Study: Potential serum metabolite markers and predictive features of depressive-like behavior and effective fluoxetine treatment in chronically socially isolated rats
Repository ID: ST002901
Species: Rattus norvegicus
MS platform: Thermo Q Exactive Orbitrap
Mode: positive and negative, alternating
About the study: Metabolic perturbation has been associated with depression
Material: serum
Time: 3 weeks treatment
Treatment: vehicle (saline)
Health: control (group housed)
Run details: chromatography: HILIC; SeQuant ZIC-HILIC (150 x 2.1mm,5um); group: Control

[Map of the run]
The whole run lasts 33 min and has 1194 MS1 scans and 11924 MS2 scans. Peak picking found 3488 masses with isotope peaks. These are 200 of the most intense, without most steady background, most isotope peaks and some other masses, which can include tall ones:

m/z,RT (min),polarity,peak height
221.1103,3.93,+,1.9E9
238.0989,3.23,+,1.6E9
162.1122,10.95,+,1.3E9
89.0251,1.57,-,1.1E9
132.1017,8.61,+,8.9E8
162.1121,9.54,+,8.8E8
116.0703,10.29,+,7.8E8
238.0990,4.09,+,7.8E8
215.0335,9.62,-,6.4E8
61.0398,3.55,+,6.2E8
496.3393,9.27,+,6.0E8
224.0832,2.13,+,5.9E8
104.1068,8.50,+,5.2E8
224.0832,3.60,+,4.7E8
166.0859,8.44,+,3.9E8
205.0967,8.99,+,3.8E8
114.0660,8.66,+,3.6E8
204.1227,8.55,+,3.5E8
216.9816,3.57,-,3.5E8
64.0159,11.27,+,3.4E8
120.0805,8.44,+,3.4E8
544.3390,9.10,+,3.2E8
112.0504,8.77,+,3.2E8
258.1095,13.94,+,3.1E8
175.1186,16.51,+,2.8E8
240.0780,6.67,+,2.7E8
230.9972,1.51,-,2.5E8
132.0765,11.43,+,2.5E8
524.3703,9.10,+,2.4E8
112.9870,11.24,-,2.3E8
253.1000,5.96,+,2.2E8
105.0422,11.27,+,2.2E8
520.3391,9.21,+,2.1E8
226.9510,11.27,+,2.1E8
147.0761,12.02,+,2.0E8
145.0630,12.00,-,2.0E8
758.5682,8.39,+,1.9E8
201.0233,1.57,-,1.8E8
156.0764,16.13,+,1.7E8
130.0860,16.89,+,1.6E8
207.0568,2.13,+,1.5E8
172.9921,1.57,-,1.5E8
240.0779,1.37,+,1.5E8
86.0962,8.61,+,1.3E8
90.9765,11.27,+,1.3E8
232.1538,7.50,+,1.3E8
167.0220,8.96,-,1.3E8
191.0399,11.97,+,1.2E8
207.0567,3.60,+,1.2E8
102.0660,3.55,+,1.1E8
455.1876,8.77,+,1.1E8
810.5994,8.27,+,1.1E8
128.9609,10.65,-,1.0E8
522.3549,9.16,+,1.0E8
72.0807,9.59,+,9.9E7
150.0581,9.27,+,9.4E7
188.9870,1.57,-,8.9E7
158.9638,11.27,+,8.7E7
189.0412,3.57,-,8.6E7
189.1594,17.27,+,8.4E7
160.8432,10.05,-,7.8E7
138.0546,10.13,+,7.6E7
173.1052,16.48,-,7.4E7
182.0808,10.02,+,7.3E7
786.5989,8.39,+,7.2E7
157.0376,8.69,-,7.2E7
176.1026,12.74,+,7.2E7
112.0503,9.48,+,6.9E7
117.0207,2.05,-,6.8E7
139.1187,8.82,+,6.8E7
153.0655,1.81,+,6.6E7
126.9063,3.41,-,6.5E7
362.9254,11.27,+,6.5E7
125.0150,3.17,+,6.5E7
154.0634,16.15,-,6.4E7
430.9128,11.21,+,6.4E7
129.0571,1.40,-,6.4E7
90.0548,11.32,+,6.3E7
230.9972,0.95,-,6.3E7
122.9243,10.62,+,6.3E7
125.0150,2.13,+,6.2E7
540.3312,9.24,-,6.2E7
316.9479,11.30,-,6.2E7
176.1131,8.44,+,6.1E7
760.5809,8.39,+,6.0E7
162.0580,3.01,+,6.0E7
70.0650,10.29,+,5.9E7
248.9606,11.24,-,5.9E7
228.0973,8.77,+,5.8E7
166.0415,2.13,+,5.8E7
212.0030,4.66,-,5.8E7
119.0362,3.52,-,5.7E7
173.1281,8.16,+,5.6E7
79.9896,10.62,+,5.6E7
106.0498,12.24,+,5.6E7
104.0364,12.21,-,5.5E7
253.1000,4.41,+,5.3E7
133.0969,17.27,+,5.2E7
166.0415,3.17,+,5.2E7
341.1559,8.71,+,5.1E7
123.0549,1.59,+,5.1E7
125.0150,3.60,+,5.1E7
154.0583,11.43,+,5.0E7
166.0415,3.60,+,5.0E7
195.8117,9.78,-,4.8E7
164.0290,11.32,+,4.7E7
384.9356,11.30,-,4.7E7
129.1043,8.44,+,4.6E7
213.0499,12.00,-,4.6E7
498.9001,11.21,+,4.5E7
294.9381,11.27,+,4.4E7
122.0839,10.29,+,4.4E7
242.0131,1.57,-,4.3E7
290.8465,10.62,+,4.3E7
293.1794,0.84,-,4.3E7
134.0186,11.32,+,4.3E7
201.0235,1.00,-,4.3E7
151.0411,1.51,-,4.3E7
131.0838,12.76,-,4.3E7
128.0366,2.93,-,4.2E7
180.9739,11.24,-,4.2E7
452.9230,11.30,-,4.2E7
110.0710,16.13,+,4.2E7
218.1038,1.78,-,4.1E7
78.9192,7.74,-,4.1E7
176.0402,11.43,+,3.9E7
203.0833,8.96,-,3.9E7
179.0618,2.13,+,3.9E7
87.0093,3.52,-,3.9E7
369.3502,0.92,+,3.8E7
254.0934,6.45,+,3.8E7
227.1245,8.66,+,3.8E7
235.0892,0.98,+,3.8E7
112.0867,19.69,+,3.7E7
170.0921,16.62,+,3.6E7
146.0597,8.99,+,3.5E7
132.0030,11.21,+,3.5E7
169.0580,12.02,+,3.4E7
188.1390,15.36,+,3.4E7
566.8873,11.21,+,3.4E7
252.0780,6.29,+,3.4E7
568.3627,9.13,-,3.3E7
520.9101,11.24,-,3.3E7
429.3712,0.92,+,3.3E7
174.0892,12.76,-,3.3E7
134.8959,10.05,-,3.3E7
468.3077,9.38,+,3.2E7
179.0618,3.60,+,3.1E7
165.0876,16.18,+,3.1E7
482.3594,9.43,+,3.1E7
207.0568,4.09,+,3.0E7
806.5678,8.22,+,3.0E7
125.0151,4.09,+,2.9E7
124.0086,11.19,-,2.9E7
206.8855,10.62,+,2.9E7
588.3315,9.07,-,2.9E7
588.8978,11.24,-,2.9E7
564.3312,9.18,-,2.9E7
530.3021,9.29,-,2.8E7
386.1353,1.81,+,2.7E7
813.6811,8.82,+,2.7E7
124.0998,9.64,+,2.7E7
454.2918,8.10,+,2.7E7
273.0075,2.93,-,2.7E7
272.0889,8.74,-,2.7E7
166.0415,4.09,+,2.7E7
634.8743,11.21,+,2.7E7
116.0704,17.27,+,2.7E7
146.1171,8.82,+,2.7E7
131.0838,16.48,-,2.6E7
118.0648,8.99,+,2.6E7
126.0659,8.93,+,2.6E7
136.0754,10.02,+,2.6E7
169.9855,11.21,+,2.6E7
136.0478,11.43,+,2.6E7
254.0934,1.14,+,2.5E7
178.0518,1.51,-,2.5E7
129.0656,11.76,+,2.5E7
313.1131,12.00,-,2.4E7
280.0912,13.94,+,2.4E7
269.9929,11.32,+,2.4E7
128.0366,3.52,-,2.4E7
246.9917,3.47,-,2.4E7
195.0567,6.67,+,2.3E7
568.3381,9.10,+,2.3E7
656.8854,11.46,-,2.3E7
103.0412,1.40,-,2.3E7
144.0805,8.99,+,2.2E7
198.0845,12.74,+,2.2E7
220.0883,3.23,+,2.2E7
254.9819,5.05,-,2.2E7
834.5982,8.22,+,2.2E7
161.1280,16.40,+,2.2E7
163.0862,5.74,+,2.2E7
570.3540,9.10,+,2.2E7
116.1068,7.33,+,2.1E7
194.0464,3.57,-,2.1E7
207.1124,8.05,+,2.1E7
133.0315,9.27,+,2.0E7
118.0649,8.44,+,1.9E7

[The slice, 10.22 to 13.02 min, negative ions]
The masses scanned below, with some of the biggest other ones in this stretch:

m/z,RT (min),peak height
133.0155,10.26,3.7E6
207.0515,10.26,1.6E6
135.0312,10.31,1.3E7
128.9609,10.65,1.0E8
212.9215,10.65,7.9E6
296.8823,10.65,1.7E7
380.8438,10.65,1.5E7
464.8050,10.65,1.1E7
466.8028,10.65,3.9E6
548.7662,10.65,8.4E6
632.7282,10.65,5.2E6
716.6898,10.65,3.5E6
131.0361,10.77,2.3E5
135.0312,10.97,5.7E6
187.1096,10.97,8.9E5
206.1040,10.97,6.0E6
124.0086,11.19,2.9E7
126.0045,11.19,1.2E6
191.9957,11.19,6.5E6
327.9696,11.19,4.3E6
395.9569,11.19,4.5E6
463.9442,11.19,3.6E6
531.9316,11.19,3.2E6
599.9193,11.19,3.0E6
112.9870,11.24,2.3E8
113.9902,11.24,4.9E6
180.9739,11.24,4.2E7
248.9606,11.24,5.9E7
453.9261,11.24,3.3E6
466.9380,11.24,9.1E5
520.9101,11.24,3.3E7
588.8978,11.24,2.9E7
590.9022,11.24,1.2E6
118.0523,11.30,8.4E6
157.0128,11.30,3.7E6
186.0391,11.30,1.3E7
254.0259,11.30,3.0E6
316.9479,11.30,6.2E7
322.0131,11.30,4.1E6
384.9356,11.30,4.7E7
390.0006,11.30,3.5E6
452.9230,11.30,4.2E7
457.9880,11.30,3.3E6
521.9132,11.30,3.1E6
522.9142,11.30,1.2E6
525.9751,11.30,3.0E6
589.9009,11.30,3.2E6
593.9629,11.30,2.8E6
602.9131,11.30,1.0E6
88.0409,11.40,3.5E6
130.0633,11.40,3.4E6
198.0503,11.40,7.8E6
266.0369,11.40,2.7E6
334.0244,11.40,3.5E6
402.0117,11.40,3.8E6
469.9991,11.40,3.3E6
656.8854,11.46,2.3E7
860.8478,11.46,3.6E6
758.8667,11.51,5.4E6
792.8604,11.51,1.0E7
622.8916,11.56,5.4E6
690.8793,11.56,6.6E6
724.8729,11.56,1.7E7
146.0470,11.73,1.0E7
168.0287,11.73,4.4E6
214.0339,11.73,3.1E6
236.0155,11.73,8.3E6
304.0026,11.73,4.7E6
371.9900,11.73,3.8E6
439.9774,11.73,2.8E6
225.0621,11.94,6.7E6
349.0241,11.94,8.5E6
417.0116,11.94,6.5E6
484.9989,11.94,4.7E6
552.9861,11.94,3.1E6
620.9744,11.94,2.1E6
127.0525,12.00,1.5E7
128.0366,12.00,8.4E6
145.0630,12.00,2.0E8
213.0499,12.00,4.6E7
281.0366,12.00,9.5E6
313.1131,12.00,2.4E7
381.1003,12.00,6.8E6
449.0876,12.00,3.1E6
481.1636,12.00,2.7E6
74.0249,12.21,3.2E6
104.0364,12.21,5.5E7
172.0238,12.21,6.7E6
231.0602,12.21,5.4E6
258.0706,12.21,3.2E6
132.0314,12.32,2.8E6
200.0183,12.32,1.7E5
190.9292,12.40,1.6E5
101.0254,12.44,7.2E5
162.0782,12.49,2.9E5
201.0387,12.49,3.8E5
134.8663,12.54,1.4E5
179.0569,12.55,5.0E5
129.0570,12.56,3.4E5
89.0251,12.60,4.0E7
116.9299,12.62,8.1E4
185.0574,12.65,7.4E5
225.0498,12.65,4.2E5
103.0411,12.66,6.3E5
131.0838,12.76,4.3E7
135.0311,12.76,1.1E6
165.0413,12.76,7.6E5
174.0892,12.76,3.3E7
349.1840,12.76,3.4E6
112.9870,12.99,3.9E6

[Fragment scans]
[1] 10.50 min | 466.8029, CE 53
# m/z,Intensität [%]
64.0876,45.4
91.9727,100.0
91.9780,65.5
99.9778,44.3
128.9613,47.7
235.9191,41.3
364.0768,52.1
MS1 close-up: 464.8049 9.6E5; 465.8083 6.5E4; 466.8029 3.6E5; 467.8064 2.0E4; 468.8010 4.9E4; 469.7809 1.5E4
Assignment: Likely inorganic or metal-containing ion.

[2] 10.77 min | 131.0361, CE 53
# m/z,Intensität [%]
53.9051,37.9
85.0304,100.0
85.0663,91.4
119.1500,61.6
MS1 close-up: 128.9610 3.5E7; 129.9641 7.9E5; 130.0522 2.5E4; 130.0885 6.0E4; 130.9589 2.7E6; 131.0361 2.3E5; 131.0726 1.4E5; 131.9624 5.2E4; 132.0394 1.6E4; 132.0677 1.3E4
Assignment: Ion formula probably C6H3N4-. Some main peaks are unassigned, so the spectrum may be mixed. The spectrum may be mixed.

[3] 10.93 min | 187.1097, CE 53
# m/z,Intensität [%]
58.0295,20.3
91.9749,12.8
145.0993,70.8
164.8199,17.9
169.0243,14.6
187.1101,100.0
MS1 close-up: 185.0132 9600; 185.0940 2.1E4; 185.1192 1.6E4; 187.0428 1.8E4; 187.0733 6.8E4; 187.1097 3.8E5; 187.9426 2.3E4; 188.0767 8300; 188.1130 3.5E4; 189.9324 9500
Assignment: Neutral losses: C2H2O to 145.0993.

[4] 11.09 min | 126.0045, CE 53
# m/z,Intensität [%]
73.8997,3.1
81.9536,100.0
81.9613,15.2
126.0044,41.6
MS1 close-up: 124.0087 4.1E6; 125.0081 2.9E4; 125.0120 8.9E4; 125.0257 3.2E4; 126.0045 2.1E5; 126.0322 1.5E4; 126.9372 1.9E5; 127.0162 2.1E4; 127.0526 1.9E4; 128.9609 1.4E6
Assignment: Likely inorganic or metal-containing ion.

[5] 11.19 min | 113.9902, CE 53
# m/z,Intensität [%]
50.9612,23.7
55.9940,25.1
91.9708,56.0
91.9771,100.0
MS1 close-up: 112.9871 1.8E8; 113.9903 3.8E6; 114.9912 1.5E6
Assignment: Likely inorganic or metal-containing ion.

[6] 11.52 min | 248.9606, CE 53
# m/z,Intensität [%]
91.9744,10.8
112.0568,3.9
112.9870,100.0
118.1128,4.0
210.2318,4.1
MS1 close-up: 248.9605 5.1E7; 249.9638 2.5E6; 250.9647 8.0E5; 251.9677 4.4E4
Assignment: Likely inorganic or metal-containing ion.

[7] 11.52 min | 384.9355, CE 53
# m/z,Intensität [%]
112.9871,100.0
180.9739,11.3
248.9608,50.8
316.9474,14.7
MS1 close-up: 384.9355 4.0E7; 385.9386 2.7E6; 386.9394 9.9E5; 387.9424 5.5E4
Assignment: Probably not a sample metabolite as such: salt cluster ion, C6O6F9Na2-.

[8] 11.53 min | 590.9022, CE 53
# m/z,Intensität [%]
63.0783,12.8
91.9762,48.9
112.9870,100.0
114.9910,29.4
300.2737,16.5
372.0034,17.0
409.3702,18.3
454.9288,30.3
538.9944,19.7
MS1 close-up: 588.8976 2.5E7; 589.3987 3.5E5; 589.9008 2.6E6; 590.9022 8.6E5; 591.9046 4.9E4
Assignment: Likely inorganic or metal-containing ion.

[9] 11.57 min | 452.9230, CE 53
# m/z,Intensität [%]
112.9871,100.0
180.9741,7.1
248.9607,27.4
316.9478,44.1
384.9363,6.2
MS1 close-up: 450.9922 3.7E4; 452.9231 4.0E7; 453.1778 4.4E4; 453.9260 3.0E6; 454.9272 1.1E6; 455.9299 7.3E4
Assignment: Likely inorganic or metal-containing ion.

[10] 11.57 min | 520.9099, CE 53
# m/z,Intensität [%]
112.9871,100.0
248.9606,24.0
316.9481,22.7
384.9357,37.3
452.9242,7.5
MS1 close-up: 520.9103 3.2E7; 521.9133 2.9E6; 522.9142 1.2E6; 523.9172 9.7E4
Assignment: Likely inorganic or metal-containing ion.

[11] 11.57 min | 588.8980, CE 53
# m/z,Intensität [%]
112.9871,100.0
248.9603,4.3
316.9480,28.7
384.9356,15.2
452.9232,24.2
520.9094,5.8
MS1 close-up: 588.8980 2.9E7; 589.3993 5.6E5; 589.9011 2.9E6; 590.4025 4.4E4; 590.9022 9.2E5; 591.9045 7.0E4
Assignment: Likely inorganic or metal-containing ion.

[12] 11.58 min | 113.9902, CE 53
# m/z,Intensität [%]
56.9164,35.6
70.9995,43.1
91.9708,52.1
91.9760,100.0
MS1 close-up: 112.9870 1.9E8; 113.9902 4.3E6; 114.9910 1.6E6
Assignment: Likely inorganic or metal-containing ion.

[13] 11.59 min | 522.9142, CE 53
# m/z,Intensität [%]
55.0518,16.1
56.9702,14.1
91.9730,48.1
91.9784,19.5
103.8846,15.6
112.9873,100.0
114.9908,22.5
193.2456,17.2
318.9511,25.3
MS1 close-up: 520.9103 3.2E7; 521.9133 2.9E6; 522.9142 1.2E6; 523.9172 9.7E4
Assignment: Likely inorganic or metal-containing ion.

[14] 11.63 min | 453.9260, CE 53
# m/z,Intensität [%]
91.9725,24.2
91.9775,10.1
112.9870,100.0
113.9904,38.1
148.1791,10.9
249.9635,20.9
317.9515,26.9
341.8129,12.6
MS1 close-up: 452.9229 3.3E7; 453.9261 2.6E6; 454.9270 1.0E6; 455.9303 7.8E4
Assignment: Likely inorganic or metal-containing ion.

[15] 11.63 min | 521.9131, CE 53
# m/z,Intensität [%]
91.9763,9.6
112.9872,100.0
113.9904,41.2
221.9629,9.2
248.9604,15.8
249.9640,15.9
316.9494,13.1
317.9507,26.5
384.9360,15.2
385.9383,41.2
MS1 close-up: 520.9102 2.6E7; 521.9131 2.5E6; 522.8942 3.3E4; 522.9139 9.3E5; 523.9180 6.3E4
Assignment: Likely inorganic or metal-containing ion.

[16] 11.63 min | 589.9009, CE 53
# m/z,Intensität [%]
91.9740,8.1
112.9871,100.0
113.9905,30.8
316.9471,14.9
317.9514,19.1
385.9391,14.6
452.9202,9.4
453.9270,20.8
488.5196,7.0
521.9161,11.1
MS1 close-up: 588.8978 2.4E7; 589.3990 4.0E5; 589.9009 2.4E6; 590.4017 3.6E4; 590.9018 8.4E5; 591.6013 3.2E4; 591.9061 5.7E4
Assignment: Likely inorganic or metal-containing ion.

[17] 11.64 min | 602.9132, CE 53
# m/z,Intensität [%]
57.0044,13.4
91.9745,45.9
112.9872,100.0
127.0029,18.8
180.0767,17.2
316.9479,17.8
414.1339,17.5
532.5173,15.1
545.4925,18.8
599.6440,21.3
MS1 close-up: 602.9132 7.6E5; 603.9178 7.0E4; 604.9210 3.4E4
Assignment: Likely inorganic or metal-containing ion. This scan alone may not settle the call.

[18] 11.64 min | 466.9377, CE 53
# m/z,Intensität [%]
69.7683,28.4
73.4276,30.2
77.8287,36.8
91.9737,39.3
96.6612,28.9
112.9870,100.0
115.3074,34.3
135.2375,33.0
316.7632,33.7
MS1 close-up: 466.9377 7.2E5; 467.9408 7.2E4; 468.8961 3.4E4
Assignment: Likely inorganic or metal-containing ion. This scan alone may not settle the call.

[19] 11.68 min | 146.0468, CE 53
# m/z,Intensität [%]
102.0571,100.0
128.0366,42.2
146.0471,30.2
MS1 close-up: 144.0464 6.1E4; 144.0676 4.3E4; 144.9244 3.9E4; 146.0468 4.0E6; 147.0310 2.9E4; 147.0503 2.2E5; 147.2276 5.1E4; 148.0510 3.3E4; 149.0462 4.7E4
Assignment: Neutral losses: H2O to 128.0366, CO2 to 102.0571.

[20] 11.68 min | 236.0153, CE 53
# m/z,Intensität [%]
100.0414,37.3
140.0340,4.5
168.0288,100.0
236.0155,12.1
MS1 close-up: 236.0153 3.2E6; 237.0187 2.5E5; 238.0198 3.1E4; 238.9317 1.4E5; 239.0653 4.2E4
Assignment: Probably not a sample metabolite as such: salt cluster ion, C6H8NO6Na2-.

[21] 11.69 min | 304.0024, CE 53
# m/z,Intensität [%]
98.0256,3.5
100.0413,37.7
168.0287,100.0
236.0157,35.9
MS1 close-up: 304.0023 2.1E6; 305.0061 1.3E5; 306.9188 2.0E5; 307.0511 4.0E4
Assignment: Probably not a sample metabolite as such: salt cluster ion, C7H9NO8Na3-.

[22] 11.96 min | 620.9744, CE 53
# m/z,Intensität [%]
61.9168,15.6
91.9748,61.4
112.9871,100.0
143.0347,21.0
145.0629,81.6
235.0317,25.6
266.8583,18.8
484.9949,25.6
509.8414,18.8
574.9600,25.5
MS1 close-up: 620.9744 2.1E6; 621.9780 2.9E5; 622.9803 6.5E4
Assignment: Likely inorganic or metal-containing ion.

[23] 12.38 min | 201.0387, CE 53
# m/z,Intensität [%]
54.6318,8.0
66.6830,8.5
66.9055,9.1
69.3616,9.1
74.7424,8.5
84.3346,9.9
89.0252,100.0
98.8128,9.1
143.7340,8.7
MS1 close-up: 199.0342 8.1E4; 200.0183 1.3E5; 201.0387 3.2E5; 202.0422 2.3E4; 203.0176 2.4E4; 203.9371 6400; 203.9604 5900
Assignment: Ion formula probably C7H6N4NaO2-. This ion alone may not settle the call.

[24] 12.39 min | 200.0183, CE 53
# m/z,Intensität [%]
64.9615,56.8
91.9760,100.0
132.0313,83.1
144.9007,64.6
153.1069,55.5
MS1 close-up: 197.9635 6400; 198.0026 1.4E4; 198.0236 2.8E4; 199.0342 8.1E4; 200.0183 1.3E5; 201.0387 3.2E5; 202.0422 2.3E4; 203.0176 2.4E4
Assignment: Likely inorganic or metal-containing ion.

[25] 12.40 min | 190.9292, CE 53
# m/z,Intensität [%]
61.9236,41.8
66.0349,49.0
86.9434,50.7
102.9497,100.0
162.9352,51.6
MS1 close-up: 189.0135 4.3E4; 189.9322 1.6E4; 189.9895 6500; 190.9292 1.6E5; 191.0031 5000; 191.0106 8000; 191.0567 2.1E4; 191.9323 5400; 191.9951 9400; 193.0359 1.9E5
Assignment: Likely inorganic or metal-containing ion.

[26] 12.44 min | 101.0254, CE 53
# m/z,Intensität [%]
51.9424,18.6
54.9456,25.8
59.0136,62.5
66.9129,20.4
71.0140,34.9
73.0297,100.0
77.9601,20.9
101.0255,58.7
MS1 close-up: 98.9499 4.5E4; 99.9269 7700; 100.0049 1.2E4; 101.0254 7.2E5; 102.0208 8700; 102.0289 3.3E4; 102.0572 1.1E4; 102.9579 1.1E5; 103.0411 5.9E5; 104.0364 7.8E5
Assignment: Neutral losses: CO to 73.0297.

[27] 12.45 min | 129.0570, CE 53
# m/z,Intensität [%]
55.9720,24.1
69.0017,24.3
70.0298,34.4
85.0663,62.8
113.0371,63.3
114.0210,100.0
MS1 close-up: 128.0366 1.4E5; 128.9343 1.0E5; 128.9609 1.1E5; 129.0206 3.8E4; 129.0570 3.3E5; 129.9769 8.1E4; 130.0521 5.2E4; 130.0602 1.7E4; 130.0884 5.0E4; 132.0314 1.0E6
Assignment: Unassigned.

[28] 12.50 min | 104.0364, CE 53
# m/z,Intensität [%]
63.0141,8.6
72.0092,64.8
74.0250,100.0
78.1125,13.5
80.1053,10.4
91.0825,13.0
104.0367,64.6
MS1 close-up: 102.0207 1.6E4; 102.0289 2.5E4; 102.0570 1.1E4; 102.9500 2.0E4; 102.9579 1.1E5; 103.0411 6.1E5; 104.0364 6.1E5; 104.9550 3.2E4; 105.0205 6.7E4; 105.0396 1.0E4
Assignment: No confident match or formula.

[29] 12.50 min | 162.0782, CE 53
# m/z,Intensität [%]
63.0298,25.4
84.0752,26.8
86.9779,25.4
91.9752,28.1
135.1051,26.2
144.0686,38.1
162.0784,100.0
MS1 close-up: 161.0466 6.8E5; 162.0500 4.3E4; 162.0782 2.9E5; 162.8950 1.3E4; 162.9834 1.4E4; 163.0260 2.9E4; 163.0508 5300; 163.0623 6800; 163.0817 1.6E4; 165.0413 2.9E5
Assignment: Ion formula probably C7H8N5-.

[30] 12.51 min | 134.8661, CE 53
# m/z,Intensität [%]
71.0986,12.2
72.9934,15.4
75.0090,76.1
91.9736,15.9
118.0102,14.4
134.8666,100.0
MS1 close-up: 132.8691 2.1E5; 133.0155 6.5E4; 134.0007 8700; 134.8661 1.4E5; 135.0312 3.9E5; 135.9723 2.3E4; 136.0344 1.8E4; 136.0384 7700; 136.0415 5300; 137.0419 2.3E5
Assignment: Not annotated. The spectrum may be mixed.

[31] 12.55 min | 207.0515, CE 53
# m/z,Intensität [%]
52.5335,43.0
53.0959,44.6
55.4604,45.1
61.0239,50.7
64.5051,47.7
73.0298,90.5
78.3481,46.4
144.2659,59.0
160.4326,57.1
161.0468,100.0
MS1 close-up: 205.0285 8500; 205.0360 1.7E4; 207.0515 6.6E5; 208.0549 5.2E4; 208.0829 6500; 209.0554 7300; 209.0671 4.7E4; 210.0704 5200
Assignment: Ion formula probably C7H11O7-. This scan alone may not settle the call. Some main peaks are unassigned, so the spectrum may be mixed.

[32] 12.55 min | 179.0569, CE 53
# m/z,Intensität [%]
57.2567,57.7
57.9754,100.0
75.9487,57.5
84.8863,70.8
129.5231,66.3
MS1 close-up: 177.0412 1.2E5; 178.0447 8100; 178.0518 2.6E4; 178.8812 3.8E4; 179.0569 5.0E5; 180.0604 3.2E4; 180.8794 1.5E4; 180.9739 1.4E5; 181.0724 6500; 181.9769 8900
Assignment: Ion formula probably C7H7N4O2-. Some main peaks are unassigned, so the spectrum may be mixed.

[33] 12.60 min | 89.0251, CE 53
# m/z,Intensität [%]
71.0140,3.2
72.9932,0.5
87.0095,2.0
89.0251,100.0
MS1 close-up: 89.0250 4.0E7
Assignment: C3H5O3-; most likely C3H6O3 as [M-H]-. No structure assigned.
Annotated peaks: m/z 89.0251 C3H5O3- (precursor); m/z 72.9932 C2HO3- (loss of CH4); m/z 71.0140 C3H3O2- (loss of H2O)
Structure candidates for C3H6O3 [M-H]-, most likely first: Lactic acid, CC(O)C(=O)O: 0.17; 1,1-dihydroxypropan-2-one, CC(=O)C(O)O: 0.08; Dihydroxyacetone, O=C(CO)CO: 0.06; prop-2-ene-1,1,2-triol, C=C(O)C(O)O: 0.05; 3,3-dihydroxypropanal, O=CCC(O)O: 0.04; other: 0.60

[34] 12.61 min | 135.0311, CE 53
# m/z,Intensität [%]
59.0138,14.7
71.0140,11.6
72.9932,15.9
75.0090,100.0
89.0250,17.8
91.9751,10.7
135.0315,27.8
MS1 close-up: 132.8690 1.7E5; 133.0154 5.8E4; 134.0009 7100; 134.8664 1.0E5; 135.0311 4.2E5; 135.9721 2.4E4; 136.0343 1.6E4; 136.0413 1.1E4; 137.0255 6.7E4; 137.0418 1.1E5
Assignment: Neutral losses: CH2O2 to 89.0250.

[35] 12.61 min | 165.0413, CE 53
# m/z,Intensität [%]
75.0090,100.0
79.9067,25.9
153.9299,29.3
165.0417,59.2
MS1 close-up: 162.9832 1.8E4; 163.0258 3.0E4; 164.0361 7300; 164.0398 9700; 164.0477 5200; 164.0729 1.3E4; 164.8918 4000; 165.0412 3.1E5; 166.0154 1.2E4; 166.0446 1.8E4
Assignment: Ion formula probably C6H5N4O2-. Some main peaks are unassigned, so the spectrum may be mixed.

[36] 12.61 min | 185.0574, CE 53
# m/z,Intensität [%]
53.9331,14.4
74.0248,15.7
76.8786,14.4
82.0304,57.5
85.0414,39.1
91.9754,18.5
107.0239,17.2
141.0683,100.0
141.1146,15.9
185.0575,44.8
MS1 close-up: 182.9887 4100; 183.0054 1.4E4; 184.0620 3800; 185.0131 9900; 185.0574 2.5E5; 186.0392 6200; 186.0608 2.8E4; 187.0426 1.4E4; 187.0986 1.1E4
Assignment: Neutral losses: CO2 to 141.0683.

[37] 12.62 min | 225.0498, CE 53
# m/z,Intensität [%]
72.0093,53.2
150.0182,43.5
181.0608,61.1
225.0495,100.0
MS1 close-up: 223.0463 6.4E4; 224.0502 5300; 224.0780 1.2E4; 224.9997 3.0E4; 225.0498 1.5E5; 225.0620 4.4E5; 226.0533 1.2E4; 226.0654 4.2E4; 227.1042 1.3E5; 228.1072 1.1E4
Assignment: Ion formula probably C7H10N2NaO5-. This ion alone may not settle the call. The spectrum may be mixed.
Annotated peaks: m/z 225.0495 C7H10N2NaO5- (precursor); m/z 181.0608 C6H10N2NaO3- (loss of CO2); m/z 150.0182 C5H5NNaO3- (loss of C2H5NO2); m/z 72.0093 C2H2NO2-

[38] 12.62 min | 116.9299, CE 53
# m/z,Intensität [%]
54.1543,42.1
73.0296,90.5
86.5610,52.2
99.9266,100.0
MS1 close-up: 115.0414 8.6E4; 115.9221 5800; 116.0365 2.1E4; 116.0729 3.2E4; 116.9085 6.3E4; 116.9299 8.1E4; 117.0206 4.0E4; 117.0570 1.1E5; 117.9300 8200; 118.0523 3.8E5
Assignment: Likely inorganic or metal-containing ion. This scan alone may not settle the call. The spectrum may be mixed.

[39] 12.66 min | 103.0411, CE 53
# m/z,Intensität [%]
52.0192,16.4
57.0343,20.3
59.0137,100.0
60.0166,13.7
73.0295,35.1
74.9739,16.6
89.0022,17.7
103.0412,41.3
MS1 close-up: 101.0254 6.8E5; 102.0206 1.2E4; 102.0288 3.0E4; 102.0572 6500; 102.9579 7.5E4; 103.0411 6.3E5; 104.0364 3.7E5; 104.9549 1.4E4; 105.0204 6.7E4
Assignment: No confident match or formula.

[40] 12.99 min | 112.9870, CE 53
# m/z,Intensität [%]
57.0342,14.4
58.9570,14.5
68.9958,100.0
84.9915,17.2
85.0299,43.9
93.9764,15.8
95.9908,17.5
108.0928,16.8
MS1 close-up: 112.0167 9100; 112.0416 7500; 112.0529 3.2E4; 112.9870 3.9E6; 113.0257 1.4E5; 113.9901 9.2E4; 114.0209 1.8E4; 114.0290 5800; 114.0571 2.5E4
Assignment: Neutral losses: CO to 84.9915.

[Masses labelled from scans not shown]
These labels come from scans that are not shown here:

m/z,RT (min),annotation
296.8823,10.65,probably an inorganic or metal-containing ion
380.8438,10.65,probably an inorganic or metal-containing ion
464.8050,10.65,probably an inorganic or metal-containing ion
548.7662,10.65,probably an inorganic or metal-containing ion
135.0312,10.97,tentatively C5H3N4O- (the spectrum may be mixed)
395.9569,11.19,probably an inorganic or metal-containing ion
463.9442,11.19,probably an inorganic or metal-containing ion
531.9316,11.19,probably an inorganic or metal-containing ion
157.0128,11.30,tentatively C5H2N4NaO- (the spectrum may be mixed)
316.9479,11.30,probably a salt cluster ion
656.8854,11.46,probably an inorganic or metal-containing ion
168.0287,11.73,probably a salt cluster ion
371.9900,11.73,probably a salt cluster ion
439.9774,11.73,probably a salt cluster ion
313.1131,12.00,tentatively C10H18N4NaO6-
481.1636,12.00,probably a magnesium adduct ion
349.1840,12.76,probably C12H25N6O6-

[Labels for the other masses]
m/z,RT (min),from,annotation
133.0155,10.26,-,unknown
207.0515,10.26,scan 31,tentatively C7H11O7- (the spectrum may be mixed)
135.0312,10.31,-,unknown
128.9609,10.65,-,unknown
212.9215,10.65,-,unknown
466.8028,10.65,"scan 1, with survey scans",probably an isotope peak of 464.8050
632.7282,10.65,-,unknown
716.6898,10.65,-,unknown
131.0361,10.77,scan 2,tentatively C6H3N4- (the spectrum may be mixed)
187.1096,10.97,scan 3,unknown
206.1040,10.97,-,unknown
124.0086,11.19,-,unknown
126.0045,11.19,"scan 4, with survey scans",probably an isotope peak of 124.0086
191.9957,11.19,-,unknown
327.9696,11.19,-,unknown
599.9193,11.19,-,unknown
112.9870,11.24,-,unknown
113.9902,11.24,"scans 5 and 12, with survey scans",probably an isotope peak of 112.9870
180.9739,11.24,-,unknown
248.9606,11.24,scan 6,probably an inorganic or metal-containing ion
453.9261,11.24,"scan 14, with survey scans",probably an isotope peak of 452.9230
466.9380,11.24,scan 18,probably an inorganic or metal-containing ion
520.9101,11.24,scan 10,probably an inorganic or metal-containing ion
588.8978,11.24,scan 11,probably an inorganic or metal-containing ion
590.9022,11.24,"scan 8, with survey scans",probably an isotope peak of 588.8978
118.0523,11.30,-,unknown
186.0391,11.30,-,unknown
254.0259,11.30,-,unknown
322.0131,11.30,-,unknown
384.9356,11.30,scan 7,probably a salt cluster ion
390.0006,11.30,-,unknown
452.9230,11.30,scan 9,probably an inorganic or metal-containing ion
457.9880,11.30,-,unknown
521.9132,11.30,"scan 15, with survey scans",probably an isotope peak of 520.9101
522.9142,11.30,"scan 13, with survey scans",probably an isotope peak of 520.9101
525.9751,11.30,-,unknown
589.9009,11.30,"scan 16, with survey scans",probably an isotope peak of 588.8978
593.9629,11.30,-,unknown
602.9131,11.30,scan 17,probably an inorganic or metal-containing ion
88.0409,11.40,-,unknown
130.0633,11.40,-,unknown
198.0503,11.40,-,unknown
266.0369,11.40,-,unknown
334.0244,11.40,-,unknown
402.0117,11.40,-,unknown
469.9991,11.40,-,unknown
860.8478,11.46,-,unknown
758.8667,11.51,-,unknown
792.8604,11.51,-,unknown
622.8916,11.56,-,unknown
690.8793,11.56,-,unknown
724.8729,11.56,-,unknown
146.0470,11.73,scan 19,unknown
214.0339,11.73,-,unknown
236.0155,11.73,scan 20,probably a salt cluster ion
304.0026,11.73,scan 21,probably a salt cluster ion
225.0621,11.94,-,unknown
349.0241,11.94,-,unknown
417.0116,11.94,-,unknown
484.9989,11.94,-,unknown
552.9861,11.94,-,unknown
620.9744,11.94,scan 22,probably an inorganic or metal-containing ion
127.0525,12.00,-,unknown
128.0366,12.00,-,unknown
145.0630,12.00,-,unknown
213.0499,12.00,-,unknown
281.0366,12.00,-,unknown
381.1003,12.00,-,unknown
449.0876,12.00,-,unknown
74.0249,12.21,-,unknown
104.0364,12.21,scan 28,unknown
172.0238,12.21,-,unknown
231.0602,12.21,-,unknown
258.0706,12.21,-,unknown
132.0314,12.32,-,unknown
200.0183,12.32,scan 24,probably an inorganic or metal-containing ion
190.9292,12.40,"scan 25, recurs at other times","probably an inorganic or metal-containing ion (perhaps background, or a peak's tail)"
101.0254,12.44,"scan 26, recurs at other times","unknown (perhaps background, or a peak's tail)"
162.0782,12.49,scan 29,tentatively C7H8N5-
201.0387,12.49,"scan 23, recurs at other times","tentatively C7H6N4NaO2- (perhaps background, or a peak's tail)"
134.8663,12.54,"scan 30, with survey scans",probably an isotope peak of 132.8690
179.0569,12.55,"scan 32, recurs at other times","tentatively C7H7N4O2- (the spectrum may be mixed) (perhaps background, or a peak's tail)"
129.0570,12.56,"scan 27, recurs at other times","unknown (perhaps background, or a peak's tail)"
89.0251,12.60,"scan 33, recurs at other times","probably C3H6O3 [M-H]- (perhaps background, or a peak's tail)"
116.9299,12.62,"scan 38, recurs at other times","probably an inorganic or metal-containing ion (perhaps background, or a peak's tail)"
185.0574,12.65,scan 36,unknown
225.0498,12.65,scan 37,tentatively C7H10N2NaO5- (the spectrum may be mixed)
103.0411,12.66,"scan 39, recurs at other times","unknown (perhaps background, or a peak's tail)"
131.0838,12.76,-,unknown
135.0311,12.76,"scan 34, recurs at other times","unknown (perhaps background, or a peak's tail)"
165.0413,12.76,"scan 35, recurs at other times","tentatively C6H5N4O2- (the spectrum may be mixed) (perhaps background, or a peak's tail)"
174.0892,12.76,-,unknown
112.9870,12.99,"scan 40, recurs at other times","unknown (perhaps background, or a peak's tail)"